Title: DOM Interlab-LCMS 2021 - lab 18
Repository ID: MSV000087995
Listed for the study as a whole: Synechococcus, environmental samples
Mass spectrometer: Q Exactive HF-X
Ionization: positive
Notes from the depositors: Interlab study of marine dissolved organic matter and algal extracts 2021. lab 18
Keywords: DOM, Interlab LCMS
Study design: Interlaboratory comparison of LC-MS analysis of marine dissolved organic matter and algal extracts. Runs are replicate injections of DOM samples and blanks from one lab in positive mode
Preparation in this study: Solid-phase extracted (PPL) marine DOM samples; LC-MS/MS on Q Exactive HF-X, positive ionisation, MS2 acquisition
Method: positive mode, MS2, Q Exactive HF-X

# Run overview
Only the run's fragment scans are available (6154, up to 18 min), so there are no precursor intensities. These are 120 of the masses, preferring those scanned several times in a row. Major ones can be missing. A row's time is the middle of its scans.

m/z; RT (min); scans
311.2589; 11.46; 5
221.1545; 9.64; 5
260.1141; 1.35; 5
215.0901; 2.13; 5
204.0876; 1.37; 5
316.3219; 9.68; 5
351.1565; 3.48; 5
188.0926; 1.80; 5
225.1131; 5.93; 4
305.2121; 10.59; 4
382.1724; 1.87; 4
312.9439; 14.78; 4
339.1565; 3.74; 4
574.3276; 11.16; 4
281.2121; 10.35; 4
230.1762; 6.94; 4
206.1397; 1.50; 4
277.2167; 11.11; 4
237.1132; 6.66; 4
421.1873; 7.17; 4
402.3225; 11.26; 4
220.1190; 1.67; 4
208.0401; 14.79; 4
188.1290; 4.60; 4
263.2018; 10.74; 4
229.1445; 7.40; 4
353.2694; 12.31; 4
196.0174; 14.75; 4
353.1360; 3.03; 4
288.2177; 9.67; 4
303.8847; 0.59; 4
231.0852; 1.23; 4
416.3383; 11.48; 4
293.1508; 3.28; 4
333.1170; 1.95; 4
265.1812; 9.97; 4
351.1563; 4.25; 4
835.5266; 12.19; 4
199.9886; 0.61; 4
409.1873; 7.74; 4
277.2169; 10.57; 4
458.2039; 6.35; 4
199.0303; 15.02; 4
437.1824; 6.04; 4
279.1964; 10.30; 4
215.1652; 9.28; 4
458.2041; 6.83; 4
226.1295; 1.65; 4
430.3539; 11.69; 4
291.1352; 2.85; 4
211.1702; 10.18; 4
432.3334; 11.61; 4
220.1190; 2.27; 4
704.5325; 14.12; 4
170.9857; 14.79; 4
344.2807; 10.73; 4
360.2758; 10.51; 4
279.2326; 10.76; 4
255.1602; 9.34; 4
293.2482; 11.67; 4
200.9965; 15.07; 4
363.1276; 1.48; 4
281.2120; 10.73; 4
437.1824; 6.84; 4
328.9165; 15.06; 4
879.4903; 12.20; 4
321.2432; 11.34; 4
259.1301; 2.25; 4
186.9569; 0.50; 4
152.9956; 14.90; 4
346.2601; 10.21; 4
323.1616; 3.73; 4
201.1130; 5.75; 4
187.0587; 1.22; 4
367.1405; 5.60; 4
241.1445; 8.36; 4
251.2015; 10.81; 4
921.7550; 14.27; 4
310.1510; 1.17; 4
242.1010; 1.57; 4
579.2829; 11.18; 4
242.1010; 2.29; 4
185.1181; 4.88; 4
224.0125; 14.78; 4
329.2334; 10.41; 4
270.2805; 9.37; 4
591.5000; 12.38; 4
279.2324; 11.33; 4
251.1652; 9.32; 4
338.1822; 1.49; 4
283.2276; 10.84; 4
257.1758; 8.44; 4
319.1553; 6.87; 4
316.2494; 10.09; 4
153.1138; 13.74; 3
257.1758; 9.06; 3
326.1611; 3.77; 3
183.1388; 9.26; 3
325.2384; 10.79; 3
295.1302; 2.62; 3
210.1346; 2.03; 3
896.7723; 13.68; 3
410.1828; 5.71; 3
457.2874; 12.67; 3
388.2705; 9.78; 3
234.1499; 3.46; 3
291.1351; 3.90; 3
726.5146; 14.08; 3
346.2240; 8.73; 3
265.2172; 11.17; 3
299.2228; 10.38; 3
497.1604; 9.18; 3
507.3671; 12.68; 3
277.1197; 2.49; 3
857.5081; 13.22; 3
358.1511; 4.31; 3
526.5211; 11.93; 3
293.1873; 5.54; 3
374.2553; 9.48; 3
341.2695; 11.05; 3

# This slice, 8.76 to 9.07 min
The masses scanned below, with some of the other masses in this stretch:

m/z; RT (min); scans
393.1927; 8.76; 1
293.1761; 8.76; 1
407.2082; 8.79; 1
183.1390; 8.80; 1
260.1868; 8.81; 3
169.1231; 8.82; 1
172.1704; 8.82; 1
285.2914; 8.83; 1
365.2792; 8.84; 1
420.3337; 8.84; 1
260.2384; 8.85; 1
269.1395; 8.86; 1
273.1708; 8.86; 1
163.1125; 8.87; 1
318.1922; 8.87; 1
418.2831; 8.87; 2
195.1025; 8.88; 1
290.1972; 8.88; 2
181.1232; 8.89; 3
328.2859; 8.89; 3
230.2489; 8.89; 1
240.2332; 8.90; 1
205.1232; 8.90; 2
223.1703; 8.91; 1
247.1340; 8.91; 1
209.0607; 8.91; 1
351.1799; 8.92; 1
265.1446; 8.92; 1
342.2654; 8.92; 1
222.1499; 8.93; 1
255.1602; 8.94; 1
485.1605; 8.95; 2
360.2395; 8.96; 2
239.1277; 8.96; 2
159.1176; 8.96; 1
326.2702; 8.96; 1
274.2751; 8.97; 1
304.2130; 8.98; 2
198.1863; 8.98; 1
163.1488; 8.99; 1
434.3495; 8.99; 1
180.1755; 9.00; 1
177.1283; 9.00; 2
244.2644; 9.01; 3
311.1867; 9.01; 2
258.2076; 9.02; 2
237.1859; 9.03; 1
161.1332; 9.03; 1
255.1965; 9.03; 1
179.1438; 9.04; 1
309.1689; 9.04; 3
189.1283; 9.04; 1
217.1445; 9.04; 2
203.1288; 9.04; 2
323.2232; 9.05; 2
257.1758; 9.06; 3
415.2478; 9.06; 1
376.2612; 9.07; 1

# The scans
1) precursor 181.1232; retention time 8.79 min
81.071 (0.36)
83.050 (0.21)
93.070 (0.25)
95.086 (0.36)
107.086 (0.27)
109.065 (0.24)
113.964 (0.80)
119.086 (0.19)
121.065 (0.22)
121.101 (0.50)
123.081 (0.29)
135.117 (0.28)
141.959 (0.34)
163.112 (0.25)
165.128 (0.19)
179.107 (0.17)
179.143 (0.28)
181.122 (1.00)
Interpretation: Likely formula C11H16O2 ([M+H]+, ion C11H17O2+). (p = 0.76).
Fragment ions:
181.122 = precursor
163.112 = C11H15O+ loss of H2O
135.117 = C10H15+ loss of CH2O2
123.081 = C8H11O+ loss of C3H6O
121.065 = C8H9O+ loss of C3H8O
119.086 = C9H11+ loss of C2H6O2
109.065 = C7H9O+ loss of C4H8O
107.086 = C8H11+ loss of C3H6O2
95.086 = C7H11+ loss of C4H6O2
93.070 = C7H9+ loss of C4H8O2
83.050 = C5H7O+ loss of C6H10O
81.071 = C6H9+

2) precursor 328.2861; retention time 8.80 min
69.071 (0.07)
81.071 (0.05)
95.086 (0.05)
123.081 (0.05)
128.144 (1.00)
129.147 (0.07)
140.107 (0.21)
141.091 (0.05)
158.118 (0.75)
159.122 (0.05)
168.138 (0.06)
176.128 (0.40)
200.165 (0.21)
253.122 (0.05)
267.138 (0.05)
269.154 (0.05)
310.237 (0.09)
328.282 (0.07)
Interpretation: Ion formula C19H38NO3+; adduct and structure open. (p = 0.97).
Fragment ions:
328.282 = precursor
200.165 = C11H22NO2+
176.128 = C8H18NO3+
168.138 = C10H18NO+
158.118 = C8H16NO2+
141.091 = C8H13O2+
140.107 = C8H14NO+
128.144 = C8H18N+
123.081 = C8H11O+
95.086 = C7H11+
81.071 = C6H9+
69.071 = C5H9+

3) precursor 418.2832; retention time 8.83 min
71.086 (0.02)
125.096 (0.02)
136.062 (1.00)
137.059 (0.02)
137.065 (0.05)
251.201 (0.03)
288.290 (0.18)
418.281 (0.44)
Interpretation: Ion formula probably C22H36N5O3+. (p = 0.64).
Fragment ions:
418.281 = precursor
136.062 = C5H6N5+
Candidates for C22H35N5O3 [M+H]+, with the chance of each:
CCCCCCCCCCCC(=O)Nc1ncnc2c1ncn2C1CCC(CO)O1: 0.18
COC(=O)CCCCCCCCCCCCCCC(=O)Nc1ncnc2nc[nH]c12 (in silico): 0.07
O=C(O)CCCCCCCCCCCCCCCC(=O)Nc1ncnc2nc[nH]c12 (in silico): 0.04
other: 0.71

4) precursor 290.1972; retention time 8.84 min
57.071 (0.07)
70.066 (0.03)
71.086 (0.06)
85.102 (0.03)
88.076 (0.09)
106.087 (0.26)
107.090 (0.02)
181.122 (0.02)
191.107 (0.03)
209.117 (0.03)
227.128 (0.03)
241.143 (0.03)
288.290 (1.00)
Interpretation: Ion formula C14H28NO5+; adduct and structure open. Much of the strong signal is not assigned to this ion.

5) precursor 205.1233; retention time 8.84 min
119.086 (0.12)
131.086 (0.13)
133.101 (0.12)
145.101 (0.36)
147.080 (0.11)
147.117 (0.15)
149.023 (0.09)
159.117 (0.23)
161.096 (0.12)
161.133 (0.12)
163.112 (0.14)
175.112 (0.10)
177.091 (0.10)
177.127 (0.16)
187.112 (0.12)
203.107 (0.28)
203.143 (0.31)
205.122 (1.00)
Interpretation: Ion formula C13H17O2+; adduct and structure open. (p = 0.99).
Fragment ions:
205.122 = precursor
187.112 = C13H15O+ loss of H2O
177.127 = C12H17O+ loss of CO
177.091 = C11H13O2+ loss of C2H4
175.112 = C12H15O+ loss of CH2O
163.112 = C11H15O+ loss of C2H2O
161.133 = C12H17+ loss of CO2
161.096 = C11H13O+ loss of C2H4O
159.117 = C12H15+ loss of CH2O2
147.117 = C11H15+ loss of C2H2O2
147.080 = C10H11O+ loss of C3H6O
145.101 = C11H13+ loss of C2H4O2
133.101 = C10H13+ loss of C3H4O2
131.086 = C10H11+ loss of C3H6O2
119.086 = C9H11+ loss of C4H6O2

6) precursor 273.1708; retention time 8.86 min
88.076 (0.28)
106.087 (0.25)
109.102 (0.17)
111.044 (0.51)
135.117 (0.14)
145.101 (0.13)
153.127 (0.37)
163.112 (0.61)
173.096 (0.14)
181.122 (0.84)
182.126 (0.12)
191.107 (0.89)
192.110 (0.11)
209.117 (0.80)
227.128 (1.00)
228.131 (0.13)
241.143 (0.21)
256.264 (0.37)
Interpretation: Likely formula C14H24O5 ([M+H]+, ion C14H25O5+). (p = 0.97).
Fragment ions:
241.143 = C13H21O4+ loss of CH4O
227.128 = C12H19O4+ loss of C2H6O
209.117 = C12H17O3+
191.107 = C12H15O2+
181.122 = C11H17O2+ loss of C3H8O3
173.096 = C12H13O+
163.112 = C11H15O+
153.127 = C10H17O+
145.101 = C11H13+
135.117 = C10H15+
111.044 = C6H7O2+
109.102 = C8H13+

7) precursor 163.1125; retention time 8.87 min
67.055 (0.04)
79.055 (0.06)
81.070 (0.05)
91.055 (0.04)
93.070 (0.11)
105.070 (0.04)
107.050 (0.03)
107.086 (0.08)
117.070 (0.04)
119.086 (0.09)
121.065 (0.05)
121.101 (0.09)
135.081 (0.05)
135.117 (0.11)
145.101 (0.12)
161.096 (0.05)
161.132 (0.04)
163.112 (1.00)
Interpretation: Ion formula C11H15O+; adduct and structure open. (p = 1.00).
Fragment ions:
163.112 = precursor
145.101 = C11H13+ loss of H2O
135.117 = C10H15+ loss of CO
135.081 = C9H11O+ loss of C2H4
121.065 = C8H9O+ loss of C3H6
119.086 = C9H11+ loss of C2H4O
117.070 = C9H9+ loss of C2H6O
107.086 = C8H11+ loss of C3H4O
107.050 = C7H7O+ loss of C4H8
105.070 = C8H9+ loss of C3H6O
93.070 = C7H9+ loss of C4H6O
91.055 = C7H7+ loss of C4H8O
81.070 = C6H9+ loss of C5H6O
79.055 = C6H7+ loss of C5H8O
67.055 = C5H7+ loss of C6H8O

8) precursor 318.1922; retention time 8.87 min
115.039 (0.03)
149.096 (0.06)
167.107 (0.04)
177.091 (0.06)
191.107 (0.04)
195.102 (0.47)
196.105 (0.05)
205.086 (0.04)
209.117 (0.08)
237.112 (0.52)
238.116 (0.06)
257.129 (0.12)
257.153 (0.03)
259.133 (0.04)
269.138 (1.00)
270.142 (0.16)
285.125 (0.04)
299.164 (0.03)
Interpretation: Likely formula C15H24O6 ([M+NH4]+, ion C15H28NO6+). (p = 0.99).
Fragment ions:
269.138 = C14H21O5+
237.112 = C13H17O4+
209.117 = C12H17O3+
149.096 = C10H13O+

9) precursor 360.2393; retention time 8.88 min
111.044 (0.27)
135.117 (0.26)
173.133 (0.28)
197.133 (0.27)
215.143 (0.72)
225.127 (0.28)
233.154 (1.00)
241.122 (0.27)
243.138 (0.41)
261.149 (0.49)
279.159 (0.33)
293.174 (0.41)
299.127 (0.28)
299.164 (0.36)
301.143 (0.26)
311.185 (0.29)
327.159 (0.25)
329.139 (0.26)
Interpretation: Likely formula C18H30O6 ([M+NH4]+, ion C18H34NO6+). (p = 0.92).
Fragment ions:
311.185 = C17H27O5+
293.174 = C17H25O4+
279.159 = C16H23O4+
261.149 = C16H21O3+
243.138 = C16H19O2+
233.154 = C15H21O2+
215.143 = C15H19O+
197.133 = C15H17+
173.133 = C13H17+
135.117 = C10H15+
111.044 = C6H7O2+

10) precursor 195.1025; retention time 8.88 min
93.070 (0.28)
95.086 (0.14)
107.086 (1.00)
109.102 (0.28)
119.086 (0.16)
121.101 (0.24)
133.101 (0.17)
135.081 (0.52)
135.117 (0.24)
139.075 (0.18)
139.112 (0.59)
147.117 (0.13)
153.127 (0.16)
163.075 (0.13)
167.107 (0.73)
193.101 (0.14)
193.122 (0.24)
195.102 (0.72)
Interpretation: Ion formula C11H15O3+; adduct and structure open. (p = 1.00).
Fragment ions:
195.102 = precursor
167.107 = C10H15O2+ loss of CO
163.075 = C10H11O2+ loss of CH4O
139.112 = C9H15O+ loss of C2O2
139.075 = C8H11O2+ loss of C3H4O
135.081 = C9H11O+ loss of C2H4O2
133.101 = C10H13+ loss of CH2O3
119.086 = C9H11+ loss of C2H4O3
109.102 = C8H13+ loss of C3H2O3
107.086 = C8H11+ loss of C3H4O3
95.086 = C7H11+
93.070 = C7H9+

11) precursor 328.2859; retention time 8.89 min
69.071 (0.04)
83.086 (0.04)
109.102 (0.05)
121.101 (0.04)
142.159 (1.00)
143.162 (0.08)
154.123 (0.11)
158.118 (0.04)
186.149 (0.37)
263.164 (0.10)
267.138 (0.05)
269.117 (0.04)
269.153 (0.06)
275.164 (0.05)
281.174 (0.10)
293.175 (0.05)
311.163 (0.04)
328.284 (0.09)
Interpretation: Ion formula C19H38NO3+; adduct and structure open. (p = 1.00).
Fragment ions:
328.284 = precursor
186.149 = C10H20NO2+
154.123 = C9H16NO+
142.159 = C9H20N+
109.102 = C8H13+
69.071 = C5H9+

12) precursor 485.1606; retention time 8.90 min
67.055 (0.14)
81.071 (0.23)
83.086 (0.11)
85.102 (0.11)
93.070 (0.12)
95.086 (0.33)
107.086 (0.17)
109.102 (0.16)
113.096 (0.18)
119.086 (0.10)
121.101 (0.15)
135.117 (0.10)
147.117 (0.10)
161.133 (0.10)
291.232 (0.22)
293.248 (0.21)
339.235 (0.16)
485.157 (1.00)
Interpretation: Small ions: 161.133 C12H17+, 147.117 C11H15+, 135.117 C10H15+, 119.086 C9H11+, 113.096 C7H13O+, 109.102 C8H13+, 107.086 C8H11+, 95.086 C7H11+, 93.070 C7H9+, 85.102 C6H13+, 83.086 C6H11+, 81.071 C6H9+, 67.055 C5H7+. No formula scored well. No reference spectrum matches.

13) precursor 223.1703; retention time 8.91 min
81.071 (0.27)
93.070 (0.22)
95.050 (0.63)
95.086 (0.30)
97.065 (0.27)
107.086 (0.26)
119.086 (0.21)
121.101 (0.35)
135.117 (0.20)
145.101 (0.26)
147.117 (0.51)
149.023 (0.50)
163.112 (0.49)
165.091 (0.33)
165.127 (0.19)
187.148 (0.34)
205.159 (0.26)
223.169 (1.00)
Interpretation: Ion formula C14H23O2+; adduct and structure open. (p = 1.00).
Fragment ions:
223.169 = precursor
205.159 = C14H21O+ loss of H2O
187.148 = C14H19+ loss of 2 H2O
165.127 = C11H17O+ loss of C3H6O
165.091 = C10H13O2+ loss of C4H10
163.112 = C11H15O+ loss of C3H8O
147.117 = C11H15+ loss of C3H8O2
145.101 = C11H13+
135.117 = C10H15+ loss of C4H8O2
119.086 = C9H11+
107.086 = C8H11+
97.065 = C6H9O+
95.086 = C7H11+
95.050 = C6H7O+
93.070 = C7H9+
81.071 = C6H9+

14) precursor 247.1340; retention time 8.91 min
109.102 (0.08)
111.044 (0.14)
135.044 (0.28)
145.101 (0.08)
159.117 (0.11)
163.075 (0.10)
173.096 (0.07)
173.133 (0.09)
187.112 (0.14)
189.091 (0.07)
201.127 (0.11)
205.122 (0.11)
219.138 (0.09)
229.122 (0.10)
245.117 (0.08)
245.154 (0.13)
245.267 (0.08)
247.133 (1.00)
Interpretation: Ion formula C15H19O3+; adduct and structure open. (p = 1.00).
Fragment ions:
247.133 = precursor
229.122 = C15H17O2+ loss of H2O
219.138 = C14H19O2+ loss of CO
205.122 = C13H17O2+ loss of C2H2O
201.127 = C14H17O+ loss of CH2O2
189.091 = C12H13O2+ loss of C3H6O
187.112 = C13H15O+ loss of C2H4O2
173.133 = C13H17+ loss of C2H2O3
173.096 = C12H13O+ loss of C3H6O2
163.075 = C10H11O2+ loss of C5H8O
159.117 = C12H15+ loss of C3H4O3
145.101 = C11H13+
135.044 = C8H7O2+
111.044 = C6H7O2+
109.102 = C8H13+

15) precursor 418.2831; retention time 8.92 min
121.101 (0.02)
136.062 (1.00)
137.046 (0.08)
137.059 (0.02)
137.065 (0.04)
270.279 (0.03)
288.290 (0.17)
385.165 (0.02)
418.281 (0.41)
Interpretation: Ion formula probably C22H36N5O3+. (p = 0.64).
Fragment ions:
418.281 = precursor
137.046 = C5H5N4O+
136.062 = C5H6N5+
Candidates for C22H35N5O3 [M+H]+, with the chance of each:
CCCCCCCCCCCC(=O)Nc1ncnc2c1ncn2C1CCC(CO)O1: 0.18
COC(=O)CCCCCCCCCCCCCCC(=O)Nc1ncnc2nc[nH]c12 (in silico): 0.07
O=C(O)CCCCCCCCCCCCCCCC(=O)Nc1ncnc2nc[nH]c12 (in silico): 0.04
other: 0.71

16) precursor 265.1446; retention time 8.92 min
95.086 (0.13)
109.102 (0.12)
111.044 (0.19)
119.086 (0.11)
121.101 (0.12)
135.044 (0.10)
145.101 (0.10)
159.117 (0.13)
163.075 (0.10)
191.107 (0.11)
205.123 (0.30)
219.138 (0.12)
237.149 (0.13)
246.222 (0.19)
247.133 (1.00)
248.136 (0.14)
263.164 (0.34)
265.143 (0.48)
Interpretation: Likely formula C15H20O4 ([M+H]+, ion C15H21O4+). (p = 0.83).
Fragment ions:
265.143 = precursor
247.133 = C15H19O3+ loss of H2O
237.149 = C14H21O3+ loss of CO
219.138 = C14H19O2+ loss of CH2O2
205.123 = C13H17O2+ loss of C2H4O2
191.107 = C12H15O2+ loss of C3H6O2
163.075 = C10H11O2+
159.117 = C12H15+
145.101 = C11H13+
135.044 = C8H7O2+
119.086 = C9H11+
111.044 = C6H7O2+
109.102 = C8H13+
95.086 = C7H11+

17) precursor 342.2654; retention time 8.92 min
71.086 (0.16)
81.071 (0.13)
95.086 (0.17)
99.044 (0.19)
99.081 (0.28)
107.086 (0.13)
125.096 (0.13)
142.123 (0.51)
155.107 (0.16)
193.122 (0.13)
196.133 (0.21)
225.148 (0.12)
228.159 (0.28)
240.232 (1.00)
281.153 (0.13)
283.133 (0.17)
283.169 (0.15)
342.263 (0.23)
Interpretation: Ion formula C19H36NO4+; adduct and structure open. (p = 0.99).
Fragment ions:
342.263 = precursor
240.232 = C15H30NO+
228.159 = C12H22NO3+
225.148 = C13H21O3+
196.133 = C11H18NO2+
155.107 = C9H15O2+
125.096 = C8H13O+
107.086 = C8H11+
99.081 = C6H11O+
99.044 = C5H7O2+
95.086 = C7H11+
81.071 = C6H9+
71.086 = C5H11+

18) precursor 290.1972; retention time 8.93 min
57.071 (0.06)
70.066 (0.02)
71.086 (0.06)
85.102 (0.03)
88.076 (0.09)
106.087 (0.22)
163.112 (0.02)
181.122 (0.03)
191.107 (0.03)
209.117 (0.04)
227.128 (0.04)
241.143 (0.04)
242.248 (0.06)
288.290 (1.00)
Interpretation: Comes out with scan 6, and the two masses fit one molecule, C14H24O5, as [M+H]+ there and [M+NH4]+ here. That would make the ion C14H28NO5+.

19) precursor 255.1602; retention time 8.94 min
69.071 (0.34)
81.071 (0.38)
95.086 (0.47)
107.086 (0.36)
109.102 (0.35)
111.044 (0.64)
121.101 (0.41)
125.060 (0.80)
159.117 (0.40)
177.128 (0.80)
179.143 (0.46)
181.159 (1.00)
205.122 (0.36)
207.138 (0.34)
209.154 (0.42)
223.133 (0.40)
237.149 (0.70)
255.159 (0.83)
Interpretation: Ion formula C14H23O4+; adduct and structure open. (p = 0.96).
Fragment ions:
255.159 = precursor
237.149 = C14H21O3+ loss of H2O
223.133 = C13H19O3+ loss of CH4O
209.154 = C13H21O2+ loss of CH2O2
207.138 = C13H19O2+ loss of CH4O2
205.122 = C13H17O2+
181.159 = C12H21O+ loss of C2H2O3
179.143 = C12H19O+ loss of C2H4O3
177.128 = C12H17O+ loss of C2H6O3
159.117 = C12H15+
125.060 = C7H9O2+
111.044 = C6H7O2+
109.102 = C8H13+
107.086 = C8H11+
95.086 = C7H11+
81.071 = C6H9+
69.071 = C5H9+

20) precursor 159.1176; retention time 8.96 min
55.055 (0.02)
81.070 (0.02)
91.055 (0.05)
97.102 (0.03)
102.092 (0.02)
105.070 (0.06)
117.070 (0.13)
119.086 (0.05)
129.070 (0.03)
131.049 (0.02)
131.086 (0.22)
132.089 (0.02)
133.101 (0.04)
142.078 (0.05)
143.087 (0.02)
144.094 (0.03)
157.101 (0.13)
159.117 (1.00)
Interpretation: Ion formula C12H15+; adduct and structure open. (p = 1.00).
Fragment ions:
159.117 = precursor
144.094 = C11H12+•
143.087 = C11H11+ loss of CH4
133.101 = C10H13+ loss of C2H2
131.086 = C10H11+ loss of C2H4
129.070 = C10H9+ loss of C2H6
119.086 = C9H11+ loss of C3H4
117.070 = C9H9+ loss of C3H6
105.070 = C8H9+ loss of C4H6
91.055 = C7H7+ loss of C5H8
81.070 = C6H9+ loss of C6H6
55.055 = C4H7+

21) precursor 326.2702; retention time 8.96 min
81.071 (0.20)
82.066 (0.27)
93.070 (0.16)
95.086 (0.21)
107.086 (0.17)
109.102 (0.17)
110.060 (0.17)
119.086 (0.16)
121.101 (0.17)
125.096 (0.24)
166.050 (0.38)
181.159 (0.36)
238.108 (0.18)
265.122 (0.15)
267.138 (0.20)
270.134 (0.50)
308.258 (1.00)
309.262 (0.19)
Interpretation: Ion formula C19H36NO3+; adduct and structure open. (p = 0.98).
Fragment ions:
308.258 = C19H34NO2+ loss of H2O
181.159 = C12H21O+
125.096 = C8H13O+
119.086 = C9H11+
109.102 = C8H13+
107.086 = C8H11+
95.086 = C7H11+
93.070 = C7H9+
81.071 = C6H9+

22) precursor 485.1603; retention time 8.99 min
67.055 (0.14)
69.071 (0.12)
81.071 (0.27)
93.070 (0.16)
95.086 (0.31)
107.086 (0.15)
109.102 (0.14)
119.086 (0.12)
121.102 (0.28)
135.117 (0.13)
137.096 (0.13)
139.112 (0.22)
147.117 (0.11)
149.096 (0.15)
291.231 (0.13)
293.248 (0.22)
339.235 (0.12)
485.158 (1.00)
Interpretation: Small ions: 147.117 C11H15+, 135.117 C10H15+, 119.086 C9H11+, 109.102 C8H13+, 107.086 C8H11+, 95.086 C7H11+, 93.070 C7H9+, 81.071 C6H9+, 69.071 C5H9+, 67.055 C5H7+. No formula scored well. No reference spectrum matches. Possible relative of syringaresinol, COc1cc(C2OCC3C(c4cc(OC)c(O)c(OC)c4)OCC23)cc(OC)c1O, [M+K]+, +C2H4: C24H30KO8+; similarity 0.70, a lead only.

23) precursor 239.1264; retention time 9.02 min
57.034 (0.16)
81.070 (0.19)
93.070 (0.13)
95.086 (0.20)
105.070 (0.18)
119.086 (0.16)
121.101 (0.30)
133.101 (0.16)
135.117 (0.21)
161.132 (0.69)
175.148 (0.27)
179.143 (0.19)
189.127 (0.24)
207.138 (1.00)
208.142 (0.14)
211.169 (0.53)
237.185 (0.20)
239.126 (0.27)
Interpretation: Ion formula probably C11H20NaO4+. Much of the strong signal is not assigned to this ion.

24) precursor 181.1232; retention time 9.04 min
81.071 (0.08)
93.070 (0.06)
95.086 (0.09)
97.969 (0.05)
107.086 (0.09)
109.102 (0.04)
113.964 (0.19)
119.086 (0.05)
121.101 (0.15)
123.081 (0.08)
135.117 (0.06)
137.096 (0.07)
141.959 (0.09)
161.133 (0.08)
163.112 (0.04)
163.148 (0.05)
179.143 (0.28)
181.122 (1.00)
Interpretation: Likely formula C11H16O2 ([M+H]+, ion C11H17O2+). (p = 0.90).
Fragment ions:
181.122 = precursor
163.112 = C11H15O+ loss of H2O
137.096 = C9H13O+ loss of C2H4O
135.117 = C10H15+ loss of CH2O2
123.081 = C8H11O+ loss of C3H6O
119.086 = C9H11+ loss of C2H6O2
109.102 = C8H13+ loss of C3H4O2
107.086 = C8H11+ loss of C3H6O2
95.086 = C7H11+ loss of C4H6O2
93.070 = C7H9+ loss of C4H8O2
81.071 = C6H9+

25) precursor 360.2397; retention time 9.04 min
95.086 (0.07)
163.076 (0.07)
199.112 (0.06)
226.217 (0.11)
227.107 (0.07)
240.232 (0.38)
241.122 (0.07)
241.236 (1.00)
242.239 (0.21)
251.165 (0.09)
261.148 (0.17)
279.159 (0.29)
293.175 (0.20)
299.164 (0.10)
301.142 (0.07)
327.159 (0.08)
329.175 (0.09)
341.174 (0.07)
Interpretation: Ion formula C18H34NO6+; adduct and structure open.

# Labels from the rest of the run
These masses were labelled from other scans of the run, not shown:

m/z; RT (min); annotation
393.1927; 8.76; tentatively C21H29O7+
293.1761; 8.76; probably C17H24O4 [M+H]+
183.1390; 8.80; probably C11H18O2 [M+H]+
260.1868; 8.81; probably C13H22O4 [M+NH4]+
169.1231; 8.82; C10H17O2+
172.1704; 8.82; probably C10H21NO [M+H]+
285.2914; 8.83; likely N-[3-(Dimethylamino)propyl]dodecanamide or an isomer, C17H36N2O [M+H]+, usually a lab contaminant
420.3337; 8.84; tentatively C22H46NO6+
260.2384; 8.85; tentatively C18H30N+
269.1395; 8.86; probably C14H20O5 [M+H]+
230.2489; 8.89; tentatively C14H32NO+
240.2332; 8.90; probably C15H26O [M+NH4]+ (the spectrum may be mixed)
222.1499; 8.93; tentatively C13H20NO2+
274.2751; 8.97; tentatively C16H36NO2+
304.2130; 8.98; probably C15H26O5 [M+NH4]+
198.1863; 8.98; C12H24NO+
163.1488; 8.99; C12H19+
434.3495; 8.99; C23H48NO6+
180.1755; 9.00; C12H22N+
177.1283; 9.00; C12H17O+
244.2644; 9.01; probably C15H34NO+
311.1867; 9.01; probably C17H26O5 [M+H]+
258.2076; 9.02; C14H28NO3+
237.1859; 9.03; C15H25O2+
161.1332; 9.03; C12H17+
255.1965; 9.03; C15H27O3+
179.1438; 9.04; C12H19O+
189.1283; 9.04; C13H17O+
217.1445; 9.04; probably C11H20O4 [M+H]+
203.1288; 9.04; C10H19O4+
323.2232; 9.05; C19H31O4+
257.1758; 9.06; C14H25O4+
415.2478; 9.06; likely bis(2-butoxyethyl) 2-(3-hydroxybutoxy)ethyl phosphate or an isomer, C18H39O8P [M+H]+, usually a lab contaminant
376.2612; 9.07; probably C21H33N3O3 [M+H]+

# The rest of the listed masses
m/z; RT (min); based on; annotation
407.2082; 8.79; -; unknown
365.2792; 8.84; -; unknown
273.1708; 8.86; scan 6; probably C14H24O5 [M+H]+
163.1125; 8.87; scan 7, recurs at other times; C11H15O+ (perhaps background, or a peak's tail)
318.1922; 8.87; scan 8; probably C15H24O6 [M+NH4]+
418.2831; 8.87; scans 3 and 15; tentatively C22H36N5O3+
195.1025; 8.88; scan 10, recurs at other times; C11H15O3+ (perhaps background, or a peak's tail)
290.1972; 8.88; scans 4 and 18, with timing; probably [M+NH4]+ of the molecule that gives 273.1708 (C14H24O5)
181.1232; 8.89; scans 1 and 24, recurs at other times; probably C11H16O2 [M+H]+ (perhaps background, or a peak's tail)
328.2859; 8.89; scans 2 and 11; C19H38NO3+
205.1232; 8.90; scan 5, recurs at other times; C13H17O2+ (perhaps background, or a peak's tail)
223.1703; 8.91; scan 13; C14H23O2+
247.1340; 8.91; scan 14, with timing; probably [M+H-H2O]+ of the molecule that gives 265.1446 (C15H20O4)
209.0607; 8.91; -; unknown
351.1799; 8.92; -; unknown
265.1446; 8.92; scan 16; probably C15H20O4 [M+H]+
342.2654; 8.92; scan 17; C19H36NO4+
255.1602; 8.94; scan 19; C14H23O4+
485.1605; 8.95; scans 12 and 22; unknown
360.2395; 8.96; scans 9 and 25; probably C18H30O6 [M+NH4]+
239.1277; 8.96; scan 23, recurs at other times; tentatively C11H20NaO4+ (the spectrum may be mixed) (perhaps background, or a peak's tail)
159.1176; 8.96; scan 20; C12H15+
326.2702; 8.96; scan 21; C19H36NO3+
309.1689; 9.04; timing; probably [M+Na]+ of the molecule that gives 304.2130 (C15H26O5)

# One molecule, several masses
- At 8.86 min, 2 masses probably come from one molecule, C14H24O5: 273.1708 [M+H]+ and 290.1972 [M+NH4]+.
- At 8.92 min, 2 masses probably come from one molecule, C15H20O4: 265.1446 [M+H]+ and 247.1340 [M+H-H2O]+.
- At 8.98 min, 2 masses probably come from one molecule, C15H26O5: 304.2130 [M+NH4]+ and 309.1689 [M+Na]+.